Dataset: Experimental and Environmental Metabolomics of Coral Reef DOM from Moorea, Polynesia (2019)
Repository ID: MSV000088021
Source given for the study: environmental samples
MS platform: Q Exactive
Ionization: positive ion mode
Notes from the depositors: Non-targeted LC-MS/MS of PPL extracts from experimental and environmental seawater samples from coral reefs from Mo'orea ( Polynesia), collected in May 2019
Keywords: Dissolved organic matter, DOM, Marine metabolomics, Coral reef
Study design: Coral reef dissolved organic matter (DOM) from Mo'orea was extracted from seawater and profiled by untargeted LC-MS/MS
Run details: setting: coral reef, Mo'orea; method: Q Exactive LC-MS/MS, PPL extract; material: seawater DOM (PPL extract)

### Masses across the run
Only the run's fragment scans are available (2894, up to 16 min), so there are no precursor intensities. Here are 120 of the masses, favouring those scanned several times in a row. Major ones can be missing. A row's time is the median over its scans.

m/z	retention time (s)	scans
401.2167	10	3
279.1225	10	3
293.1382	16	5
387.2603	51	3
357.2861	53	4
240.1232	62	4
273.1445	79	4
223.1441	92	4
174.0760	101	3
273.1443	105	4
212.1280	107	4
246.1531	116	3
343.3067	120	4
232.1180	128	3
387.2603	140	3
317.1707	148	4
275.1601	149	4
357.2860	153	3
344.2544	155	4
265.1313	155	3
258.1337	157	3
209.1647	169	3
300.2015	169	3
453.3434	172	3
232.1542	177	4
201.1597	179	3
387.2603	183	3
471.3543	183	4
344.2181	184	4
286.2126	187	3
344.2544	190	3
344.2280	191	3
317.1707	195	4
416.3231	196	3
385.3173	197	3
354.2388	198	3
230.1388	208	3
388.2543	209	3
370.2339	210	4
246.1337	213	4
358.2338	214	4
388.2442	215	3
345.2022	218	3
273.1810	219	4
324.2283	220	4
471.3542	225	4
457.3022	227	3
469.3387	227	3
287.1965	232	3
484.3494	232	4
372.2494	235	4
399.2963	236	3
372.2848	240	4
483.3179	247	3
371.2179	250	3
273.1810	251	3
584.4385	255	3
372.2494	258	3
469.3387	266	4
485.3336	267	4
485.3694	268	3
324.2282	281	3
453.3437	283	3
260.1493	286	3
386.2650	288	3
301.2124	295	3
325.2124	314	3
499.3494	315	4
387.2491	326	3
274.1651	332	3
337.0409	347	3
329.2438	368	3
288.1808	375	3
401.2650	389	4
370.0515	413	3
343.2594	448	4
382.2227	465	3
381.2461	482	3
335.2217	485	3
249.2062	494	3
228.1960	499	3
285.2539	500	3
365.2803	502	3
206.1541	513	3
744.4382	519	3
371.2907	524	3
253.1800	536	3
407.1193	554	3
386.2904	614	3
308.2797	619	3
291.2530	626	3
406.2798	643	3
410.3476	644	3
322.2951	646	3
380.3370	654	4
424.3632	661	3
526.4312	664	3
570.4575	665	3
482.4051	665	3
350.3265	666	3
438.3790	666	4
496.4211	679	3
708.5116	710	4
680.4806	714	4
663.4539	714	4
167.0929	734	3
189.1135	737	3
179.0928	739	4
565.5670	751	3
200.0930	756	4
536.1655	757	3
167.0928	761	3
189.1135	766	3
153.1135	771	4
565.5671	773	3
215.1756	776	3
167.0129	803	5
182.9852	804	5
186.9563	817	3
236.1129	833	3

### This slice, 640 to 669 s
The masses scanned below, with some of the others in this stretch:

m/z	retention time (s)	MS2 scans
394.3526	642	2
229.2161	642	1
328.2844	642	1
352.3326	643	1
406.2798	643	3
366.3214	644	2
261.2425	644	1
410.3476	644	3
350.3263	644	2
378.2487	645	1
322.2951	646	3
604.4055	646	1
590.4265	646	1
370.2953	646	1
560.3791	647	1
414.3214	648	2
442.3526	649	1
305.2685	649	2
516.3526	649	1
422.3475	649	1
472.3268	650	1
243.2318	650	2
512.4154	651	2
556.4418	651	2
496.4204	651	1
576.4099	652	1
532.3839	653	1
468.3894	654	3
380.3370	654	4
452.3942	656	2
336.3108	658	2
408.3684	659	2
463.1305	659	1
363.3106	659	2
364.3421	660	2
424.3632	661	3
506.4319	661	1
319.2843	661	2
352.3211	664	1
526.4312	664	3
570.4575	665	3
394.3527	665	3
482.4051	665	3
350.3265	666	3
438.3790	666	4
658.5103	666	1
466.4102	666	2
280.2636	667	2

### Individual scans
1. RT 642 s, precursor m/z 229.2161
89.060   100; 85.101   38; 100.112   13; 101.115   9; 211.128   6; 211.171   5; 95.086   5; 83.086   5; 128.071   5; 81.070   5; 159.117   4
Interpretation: Likely formula C14H28O2 ([M+H]+, ion C14H29O2+). (p = 0.96). Class: Fatty Acyls.
Peak formulas, by exact mass: 81.070 = C6H9+; 83.086 = C6H11+; 85.101 = C6H13+; 95.086 = C7H11+
Ranked candidates for C14H28O2 [M+H]+: Decyl butyrate, CCCCCCCCCCOC(=O)CCC (0.09); Decyl isobutyrate, CCCCCCCCCCOC(=O)C(C)C (0.07); other (0.84)

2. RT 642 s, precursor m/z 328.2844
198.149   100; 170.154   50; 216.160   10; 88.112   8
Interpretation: Likely formula C19H37NO3 ([M+H]+, ion C19H38NO3+). (p = 0.99). Class: Fatty Acyls.
Peak formulas, by exact mass: 88.112 = C5H14N+; 170.154 = C10H20NO+; 198.149 = C11H20NO2+; 216.160 = C11H22NO3+
Ranked candidates for C19H37NO3 [M+H]+: CCCCCCCCOC(=O)CCCCC(=O)NCCCCC (in silico) (0.20); other (0.80)

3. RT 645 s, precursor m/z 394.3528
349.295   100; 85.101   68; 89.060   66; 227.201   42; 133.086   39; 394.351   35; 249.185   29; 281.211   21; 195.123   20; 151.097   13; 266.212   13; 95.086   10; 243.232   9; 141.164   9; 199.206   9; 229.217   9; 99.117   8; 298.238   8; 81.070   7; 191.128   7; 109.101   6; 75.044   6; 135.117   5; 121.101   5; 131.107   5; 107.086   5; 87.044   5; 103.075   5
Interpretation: Likely formula C21H44O5 ([M+NH4]+, ion C21H48NO5+). (p = 0.91). Class: Organooxygen compounds.
Peak formulas, by exact mass: 75.044 = C3H7O2+; 81.070 = C6H9+; 85.101 = C6H13+; 87.044 = C4H7O2+; 95.086 = C7H11+; 99.117 = C7H15+; 103.075 = C5H11O2+; 107.086 = C8H11+; 109.101 = C8H13+; 121.101 = C9H13+; 131.107 = C7H15O2+; 135.117 = C10H15+; 141.164 = C10H21+; 151.097 = C6H15O4+; 191.128 = C9H19O4+; 195.123 = C8H19O5+; 199.206 = C13H27O+; 349.295 = C19H41O5+ loss of C2H7N; 394.351 = C21H48NO5+ (precursor)

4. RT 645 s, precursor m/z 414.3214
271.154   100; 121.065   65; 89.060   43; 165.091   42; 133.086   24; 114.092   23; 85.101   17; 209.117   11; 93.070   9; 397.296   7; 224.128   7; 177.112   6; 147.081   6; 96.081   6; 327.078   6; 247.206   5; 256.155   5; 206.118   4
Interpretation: Composition C23H44NO5+; not identified further. (p = 1.00).
Peak formulas, by exact mass: 85.101 = C6H13+; 93.070 = C7H9+; 121.065 = C8H9O+; 147.081 = C10H11O+; 165.091 = C10H13O2+; 206.118 = C12H16NO2+; 209.117 = C12H17O3+; 224.128 = C12H18NO3+; 256.155 = C13H22NO4+; 271.154 = C14H23O5+; 397.296 = C23H41O5+ loss of NH3

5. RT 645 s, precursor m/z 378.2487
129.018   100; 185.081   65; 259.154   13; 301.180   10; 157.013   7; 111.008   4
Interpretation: Neutral formula C18H32O7 ([M+NH4]+); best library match Tributyl citrate, SMILES CCCCOC(=O)CC(O)(CC(=O)OCCCC)C(=O)OCCCC. Compound class: Organic acids and derivatives > Carboxylic acids and derivatives.
Peak formulas, by exact mass: 111.008 = C5H3O3+; 129.018 = C5H5O4+; 157.013 = C6H5O5+; 185.081 = C9H13O4+; 259.154 = C13H23O5+

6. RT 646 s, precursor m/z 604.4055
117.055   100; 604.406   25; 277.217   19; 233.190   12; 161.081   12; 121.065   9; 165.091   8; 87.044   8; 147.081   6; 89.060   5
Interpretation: Likely formula C31H54O10 ([M+NH4]+, ion C31H58NO10+). (p = 0.98). Class: Benzene and substituted derivatives.
Peak formulas, by exact mass: 87.044 = C4H7O2+; 89.060 = C4H9O2+; 117.055 = C5H9O3+; 121.065 = C8H9O+; 147.081 = C10H11O+; 161.081 = C7H13O4+; 165.091 = C10H13O2+; 233.190 = C16H25O+; 277.217 = C18H29O2+; 604.406 = C31H58NO10+ (precursor)
Ranked candidates for C31H54O10 [M+NH4]+: COC(=O)COCCOCCOCCOCCOCCOCCOCCOc1ccc(C(C)(C)CC(C)(C)C)cc1 (in silico) (0.17); CCCCCCCCc1ccc(OCCOCCOCCOCCOCCOCCOCCOCC(=O)OC)cc1 (0.10); other (0.73)

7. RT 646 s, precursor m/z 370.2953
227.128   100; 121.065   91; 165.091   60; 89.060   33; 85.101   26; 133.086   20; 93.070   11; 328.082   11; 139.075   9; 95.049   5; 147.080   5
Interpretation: Likely formula C21H36O4 ([M+NH4]+, ion C21H40NO4+). (p = 0.99). Class: Phenol ethers.
Peak formulas, by exact mass: 85.101 = C6H13+; 93.070 = C7H9+; 95.049 = C6H7O+; 121.065 = C8H9O+; 139.075 = C8H11O2+; 147.080 = C10H11O+; 165.091 = C10H13O2+; 227.128 = C12H19O4+
Ranked candidates for C21H36O4 [M+NH4]+: CCCCCCC(C)(C)c1ccc(OCCOCCOCCO)cc1 (0.29); other (0.71)

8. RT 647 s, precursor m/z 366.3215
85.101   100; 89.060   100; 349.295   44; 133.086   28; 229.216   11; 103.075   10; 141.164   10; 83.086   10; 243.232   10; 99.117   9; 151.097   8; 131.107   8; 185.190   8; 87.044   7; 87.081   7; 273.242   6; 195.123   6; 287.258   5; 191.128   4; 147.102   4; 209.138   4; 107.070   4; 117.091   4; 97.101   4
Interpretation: Likely formula C19H40O5 ([M+NH4]+, ion C19H44NO5+). (p = 0.99). Class: Organooxygen compounds.
Peak formulas, by exact mass: 83.086 = C6H11+; 85.101 = C6H13+; 87.044 = C4H7O2+; 87.081 = C5H11O+; 97.101 = C7H13+; 99.117 = C7H15+; 103.075 = C5H11O2+; 107.070 = C4H11O3+; 117.091 = C6H13O2+; 131.107 = C7H15O2+; 141.164 = C10H21+; 147.102 = C7H15O3+; 151.097 = C6H15O4+; 185.190 = C12H25O+; 191.128 = C9H19O4+; 195.123 = C8H19O5+; 209.138 = C9H21O5+; 273.242 = C16H33O3+; 287.258 = C17H35O3+; 349.295 = C19H41O5+ loss of NH3

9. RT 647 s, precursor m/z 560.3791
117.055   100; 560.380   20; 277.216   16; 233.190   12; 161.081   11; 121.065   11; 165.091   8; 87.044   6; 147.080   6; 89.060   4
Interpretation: Likely formula C29H50O9 ([M+NH4]+, ion C29H54NO9+). (p = 0.99). Class: Benzene and substituted derivatives.
Peak formulas, by exact mass: 87.044 = C4H7O2+; 89.060 = C4H9O2+; 117.055 = C5H9O3+; 121.065 = C8H9O+; 147.080 = C10H11O+; 161.081 = C7H13O4+; 165.091 = C10H13O2+; 233.190 = C16H25O+; 277.216 = C18H29O2+; 560.380 = C29H54NO9+ (precursor)
Ranked candidates for C29H50O9 [M+NH4]+: COC(=O)COCCOCCOCCOCCOCCOCCOc1ccc(C(C)(C)CC(C)(C)C)cc1 (in silico) (0.22); CCCCCCCCc1ccc(OCCOCCOCCOCCOCCOCCOCC(=O)OC)cc1 (0.04); other (0.74)

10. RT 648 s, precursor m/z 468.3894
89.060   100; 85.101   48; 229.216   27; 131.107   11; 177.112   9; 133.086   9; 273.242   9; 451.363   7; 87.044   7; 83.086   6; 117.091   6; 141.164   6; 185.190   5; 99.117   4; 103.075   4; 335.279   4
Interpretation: Likely formula C24H50O7 ([M+NH4]+, ion C24H54NO7+). (p = 0.99). Class: Organooxygen compounds.
Peak formulas, by exact mass: 83.086 = C6H11+; 85.101 = C6H13+; 87.044 = C4H7O2+; 99.117 = C7H15+; 103.075 = C5H11O2+; 117.091 = C6H13O2+; 131.107 = C7H15O2+; 141.164 = C10H21+; 185.190 = C12H25O+; 229.216 = C14H29O2+; 335.279 = C18H39O5+; 451.363 = C24H51O7+ loss of NH3

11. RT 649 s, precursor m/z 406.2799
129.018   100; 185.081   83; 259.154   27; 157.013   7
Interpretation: Likely formula C20H36O7 ([M+NH4]+, ion C20H40NO7+). (p = 0.99). Class: Carboxylic acids and derivatives.
Peak formulas, by exact mass: 129.018 = C5H5O4+; 157.013 = C6H5O5+; 185.081 = C9H13O4+; 259.154 = C13H23O5+
Ranked candidates for C20H36O7 [M+NH4]+: CCCCCCOC(=O)C(O)(CC(=O)OCCCC)CC(=O)OCCCC (0.28); CCCCCCOC(=O)CC(O)(CC(=O)OCCCC)C(=O)OCCCC (in silico) (0.15); tributyl 2-ethoxypropane-1,2,3-tricarboxylate, CCCCOC(=O)CC(CC(=O)OCCCC)(OCC)C(=O)OCCCC (0.04); other (0.53)

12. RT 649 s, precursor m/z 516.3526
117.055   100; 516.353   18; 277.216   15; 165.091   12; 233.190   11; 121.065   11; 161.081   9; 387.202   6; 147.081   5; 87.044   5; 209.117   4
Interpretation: Likely formula C27H46O8 ([M+NH4]+, ion C27H50NO8+). (p = 1.00). Class: Benzene and substituted derivatives.
Peak formulas, by exact mass: 87.044 = C4H7O2+; 117.055 = C5H9O3+; 121.065 = C8H9O+; 147.081 = C10H11O+; 161.081 = C7H13O4+; 165.091 = C10H13O2+; 209.117 = C12H17O3+; 233.190 = C16H25O+; 277.216 = C18H29O2+; 387.202 = C19H31O8+; 516.353 = C27H50NO8+ (precursor)
Ranked candidates for C27H46O8 [M+NH4]+: COC(=O)COCCOCCOCCOCCOCCOc1ccc(C(C)(C)CC(C)(C)C)cc1 (in silico) (0.23); other (0.77)

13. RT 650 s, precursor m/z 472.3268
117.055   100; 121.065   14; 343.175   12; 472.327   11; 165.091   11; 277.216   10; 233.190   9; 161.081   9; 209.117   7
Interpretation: Likely formula C25H42O7 ([M+NH4]+, ion C25H46NO7+). (p = 0.99). Class: Benzene and substituted derivatives.
Peak formulas, by exact mass: 117.055 = C5H9O3+; 121.065 = C8H9O+; 161.081 = C7H13O4+; 165.091 = C10H13O2+; 209.117 = C12H17O3+; 233.190 = C16H25O+; 277.216 = C18H29O2+; 343.175 = C17H27O7+; 472.327 = C25H46NO7+ (precursor)
Ranked candidates for C25H42O7 [M+NH4]+: COC(=O)COCCOCCOCCOCCOc1ccc(C(C)(C)CC(C)(C)C)cc1 (in silico) (0.21); CCCCCCCCc1ccc(OCCOCCOCCOCCOCC(=O)OC)cc1 (0.04); other (0.75)

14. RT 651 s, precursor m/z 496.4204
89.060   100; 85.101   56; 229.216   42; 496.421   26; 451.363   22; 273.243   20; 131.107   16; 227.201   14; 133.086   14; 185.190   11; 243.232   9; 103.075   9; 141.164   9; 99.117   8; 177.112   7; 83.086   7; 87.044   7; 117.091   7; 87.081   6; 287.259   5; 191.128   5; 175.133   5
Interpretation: Likely formula C26H54O7 ([M+NH4]+, ion C26H58NO7+). (p = 0.96). Class: Organooxygen compounds.
Peak formulas, by exact mass: 83.086 = C6H11+; 85.101 = C6H13+; 87.044 = C4H7O2+; 87.081 = C5H11O+; 99.117 = C7H15+; 103.075 = C5H11O2+; 117.091 = C6H13O2+; 131.107 = C7H15O2+; 141.164 = C10H21+; 175.133 = C9H19O3+; 185.190 = C12H25O+; 191.128 = C9H19O4+; 227.201 = C14H27O2+; 229.216 = C14H29O2+; 243.232 = C15H31O2+; 451.363 = C24H51O7+ loss of C2H7N; 496.421 = C26H58NO7+ (precursor)

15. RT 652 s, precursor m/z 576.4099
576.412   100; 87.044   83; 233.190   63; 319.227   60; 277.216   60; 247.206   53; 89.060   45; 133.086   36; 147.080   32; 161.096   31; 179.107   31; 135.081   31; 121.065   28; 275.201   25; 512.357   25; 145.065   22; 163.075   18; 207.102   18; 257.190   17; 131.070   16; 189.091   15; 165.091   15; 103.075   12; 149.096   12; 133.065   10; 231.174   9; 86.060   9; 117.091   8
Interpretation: Composition C30H58NO9+; not identified further. (p = 0.91). Class: Phenol ethers.
Peak formulas, by exact mass: 87.044 = C4H7O2+; 89.060 = C4H9O2+; 103.075 = C5H11O2+; 117.091 = C6H13O2+; 121.065 = C8H9O+; 131.070 = C6H11O3+; 133.065 = C9H9O+; 133.086 = C6H13O3+; 135.081 = C9H11O+; 145.065 = C10H9O+; 147.080 = C10H11O+; 149.096 = C10H13O+; 161.096 = C11H13O+; 163.075 = C10H11O2+; 165.091 = C10H13O2+; 179.107 = C11H15O2+; 189.091 = C12H13O2+; 207.102 = C12H15O3+; 231.174 = C16H23O+; 233.190 = C16H25O+; 247.206 = C17H27O+; 257.190 = C18H25O+; 275.201 = C18H27O2+; 277.216 = C18H29O2+; 512.357 = C28H50NO7+; 576.412 = C30H58NO9+ (precursor)

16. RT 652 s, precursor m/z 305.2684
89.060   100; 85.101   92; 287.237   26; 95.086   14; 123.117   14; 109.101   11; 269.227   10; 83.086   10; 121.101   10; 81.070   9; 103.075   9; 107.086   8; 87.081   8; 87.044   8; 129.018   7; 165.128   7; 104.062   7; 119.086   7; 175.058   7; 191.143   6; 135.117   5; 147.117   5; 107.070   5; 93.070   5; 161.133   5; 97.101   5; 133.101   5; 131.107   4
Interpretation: Likely formula C17H36O4 ([M+H]+, ion C17H37O4+). (p = 0.97). Class: Organooxygen compounds.
Peak formulas, by exact mass: 81.070 = C6H9+; 83.086 = C6H11+; 85.101 = C6H13+; 87.044 = C4H7O2+; 87.081 = C5H11O+; 93.070 = C7H9+; 95.086 = C7H11+; 97.101 = C7H13+; 103.075 = C5H11O2+; 107.070 = C4H11O3+; 107.086 = C8H11+; 109.101 = C8H13+; 119.086 = C9H11+; 121.101 = C9H13+; 123.117 = C9H15+; 131.107 = C7H15O2+; 133.101 = C10H13+; 135.117 = C10H15+; 147.117 = C11H15+; 161.133 = C12H17+; 165.128 = C11H17O+

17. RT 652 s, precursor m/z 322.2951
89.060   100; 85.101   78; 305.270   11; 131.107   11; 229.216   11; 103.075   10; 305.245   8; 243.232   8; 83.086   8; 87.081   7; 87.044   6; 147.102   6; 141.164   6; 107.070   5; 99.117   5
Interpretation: Elutes with scan 16, and together they fit one molecule, C17H36O4, as [M+H]+ there and [M+NH4]+ here. The ion is then C17H40NO4+.
Peak formulas, by exact mass: 83.086 = C6H11+; 85.101 = C6H13+; 87.044 = C4H7O2+; 87.081 = C5H11O+; 99.117 = C7H15+; 103.075 = C5H11O2+; 107.070 = C4H11O3+; 131.107 = C7H15O2+; 141.164 = C10H21+; 147.102 = C7H15O3+; 229.216 = C14H29O2+; 243.232 = C15H31O2+
Ranked candidates for C17H36O4 [M+NH4]+: CCCCCCCCCCOCCOCCOCC(C)O (in silico) (0.16); other (0.84)

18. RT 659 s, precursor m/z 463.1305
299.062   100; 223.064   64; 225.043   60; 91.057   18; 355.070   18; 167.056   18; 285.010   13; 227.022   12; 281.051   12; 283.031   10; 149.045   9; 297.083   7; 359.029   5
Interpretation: C23H25F3N2O5S, [M+H-2H2O]+, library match (level 2). SMILES CC1CN(c2ccc(OC(F)(F)F)cc2)CC(C)N1S(=O)(=O)c1cccc2c1CC(C(=O)O)C2.
Peak formulas, by exact mass: 91.057 = C4H11S+; 283.031 = C15H9NO3S+•; 299.062 = C16H9F2N2O2+; 355.070 = C19H10F3N2O2+

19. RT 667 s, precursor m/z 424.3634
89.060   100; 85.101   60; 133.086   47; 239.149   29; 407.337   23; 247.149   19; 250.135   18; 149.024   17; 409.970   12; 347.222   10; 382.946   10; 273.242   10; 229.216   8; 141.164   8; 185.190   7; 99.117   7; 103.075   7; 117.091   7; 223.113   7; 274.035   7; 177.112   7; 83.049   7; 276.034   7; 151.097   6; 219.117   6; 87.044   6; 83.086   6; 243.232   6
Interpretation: Likely formula C22H46O6 ([M+NH4]+, ion C22H50NO6+). (p = 0.99). Class: Organooxygen compounds.
Peak formulas, by exact mass: 83.049 = C5H7O+; 83.086 = C6H11+; 85.101 = C6H13+; 87.044 = C4H7O2+; 99.117 = C7H15+; 103.075 = C5H11O2+; 117.091 = C6H13O2+; 141.164 = C10H21+; 151.097 = C6H15O4+; 185.190 = C12H25O+; 229.216 = C14H29O2+; 239.149 = C10H23O6+; 407.337 = C22H47O6+ loss of NH3

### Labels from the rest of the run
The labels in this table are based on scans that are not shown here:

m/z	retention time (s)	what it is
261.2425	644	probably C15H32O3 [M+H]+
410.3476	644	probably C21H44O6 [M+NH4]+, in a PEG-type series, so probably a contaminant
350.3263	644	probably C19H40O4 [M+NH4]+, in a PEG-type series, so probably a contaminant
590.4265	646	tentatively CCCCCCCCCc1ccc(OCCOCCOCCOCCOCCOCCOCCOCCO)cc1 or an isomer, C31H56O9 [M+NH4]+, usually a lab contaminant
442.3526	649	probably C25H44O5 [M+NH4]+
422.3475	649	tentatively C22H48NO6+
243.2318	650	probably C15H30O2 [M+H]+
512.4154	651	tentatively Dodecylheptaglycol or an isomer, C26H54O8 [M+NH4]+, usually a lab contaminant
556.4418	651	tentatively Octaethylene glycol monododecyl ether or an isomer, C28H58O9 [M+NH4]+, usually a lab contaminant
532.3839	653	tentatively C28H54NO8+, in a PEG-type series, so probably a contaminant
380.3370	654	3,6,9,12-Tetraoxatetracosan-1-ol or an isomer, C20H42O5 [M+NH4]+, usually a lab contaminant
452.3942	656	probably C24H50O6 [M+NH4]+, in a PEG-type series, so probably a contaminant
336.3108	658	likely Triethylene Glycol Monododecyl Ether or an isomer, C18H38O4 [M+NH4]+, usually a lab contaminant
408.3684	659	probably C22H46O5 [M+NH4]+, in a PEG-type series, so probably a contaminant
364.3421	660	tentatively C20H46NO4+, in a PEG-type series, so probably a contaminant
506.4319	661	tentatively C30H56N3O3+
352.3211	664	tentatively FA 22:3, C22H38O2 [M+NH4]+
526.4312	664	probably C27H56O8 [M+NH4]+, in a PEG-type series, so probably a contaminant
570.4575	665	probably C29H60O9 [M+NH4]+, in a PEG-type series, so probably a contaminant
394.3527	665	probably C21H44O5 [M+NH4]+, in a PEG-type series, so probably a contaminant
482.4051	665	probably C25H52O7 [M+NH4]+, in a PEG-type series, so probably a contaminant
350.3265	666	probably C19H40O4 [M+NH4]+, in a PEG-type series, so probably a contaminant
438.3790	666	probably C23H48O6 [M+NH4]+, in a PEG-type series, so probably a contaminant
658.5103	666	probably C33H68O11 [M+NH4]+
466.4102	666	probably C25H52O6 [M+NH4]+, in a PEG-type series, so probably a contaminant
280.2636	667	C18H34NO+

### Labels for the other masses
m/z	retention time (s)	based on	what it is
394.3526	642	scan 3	probably C21H44O5 [M+NH4]+, in a PEG-type series, so probably a contaminant
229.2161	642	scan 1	probably C14H28O2 [M+H]+
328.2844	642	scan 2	probably C19H37NO3 [M+H]+
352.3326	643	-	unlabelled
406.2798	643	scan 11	probably C20H36O7 [M+NH4]+
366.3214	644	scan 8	probably C19H40O5 [M+NH4]+, in a PEG-type series, so probably a contaminant
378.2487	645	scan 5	putatively Tributyl citrate, C18H32O7 [M+NH4]+, usually a lab contaminant
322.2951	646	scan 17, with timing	probably [M+NH4]+ of the molecule that gives 305.2685 (C17H36O4)
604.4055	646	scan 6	probably C31H54O10 [M+NH4]+
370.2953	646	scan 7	probably C21H36O4 [M+NH4]+
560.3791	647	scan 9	probably C29H50O9 [M+NH4]+
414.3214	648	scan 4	C23H44NO5+
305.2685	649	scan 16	probably C17H36O4 [M+H]+
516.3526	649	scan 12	probably C27H46O8 [M+NH4]+
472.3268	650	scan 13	probably C25H42O7 [M+NH4]+
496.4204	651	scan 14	probably C26H54O7 [M+NH4]+, in a PEG-type series, so probably a contaminant
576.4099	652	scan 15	C30H58NO9+, in a PEG-type series, so probably a contaminant
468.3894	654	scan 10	probably C24H50O7 [M+NH4]+, in a PEG-type series, so probably a contaminant
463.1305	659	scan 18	putatively CC1CN(c2ccc(OC(F)(F)F)cc2)CC(C)N1S(=O)(=O)c1cccc2c1CC(C(=O)O)C2, C23H25F3N2O5S [M+H-2H2O]+
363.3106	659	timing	probably [M+H]+ of the molecule that gives 380.3370 (3,6,9,12-Tetraoxatetracosan-1-ol or an isomer), usually a lab contaminant
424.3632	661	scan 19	probably C22H46O6 [M+NH4]+, in a PEG-type series, so probably a contaminant
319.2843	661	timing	probably [M+H]+ of the molecule that gives 336.3108 (likely Triethylene Glycol Monododecyl Ether or an isomer), usually a lab contaminant

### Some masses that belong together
- At 649 s, 2 masses probably come from one molecule, C17H36O4: 305.2685 [M+H]+ and 322.2951 [M+NH4]+.
- At 654 s, 2 masses probably come from one molecule, 3,6,9,12-Tetraoxatetracosan-1-ol or an isomer (C20H42O5), usually a lab contaminant: 380.3370 [M+NH4]+ and 363.3106 [M+H]+.
- At 658 s, 2 masses probably come from one molecule, likely Triethylene Glycol Monododecyl Ether or an isomer (C18H38O4), usually a lab contaminant: 336.3108 [M+NH4]+ and 319.2843 [M+H]+.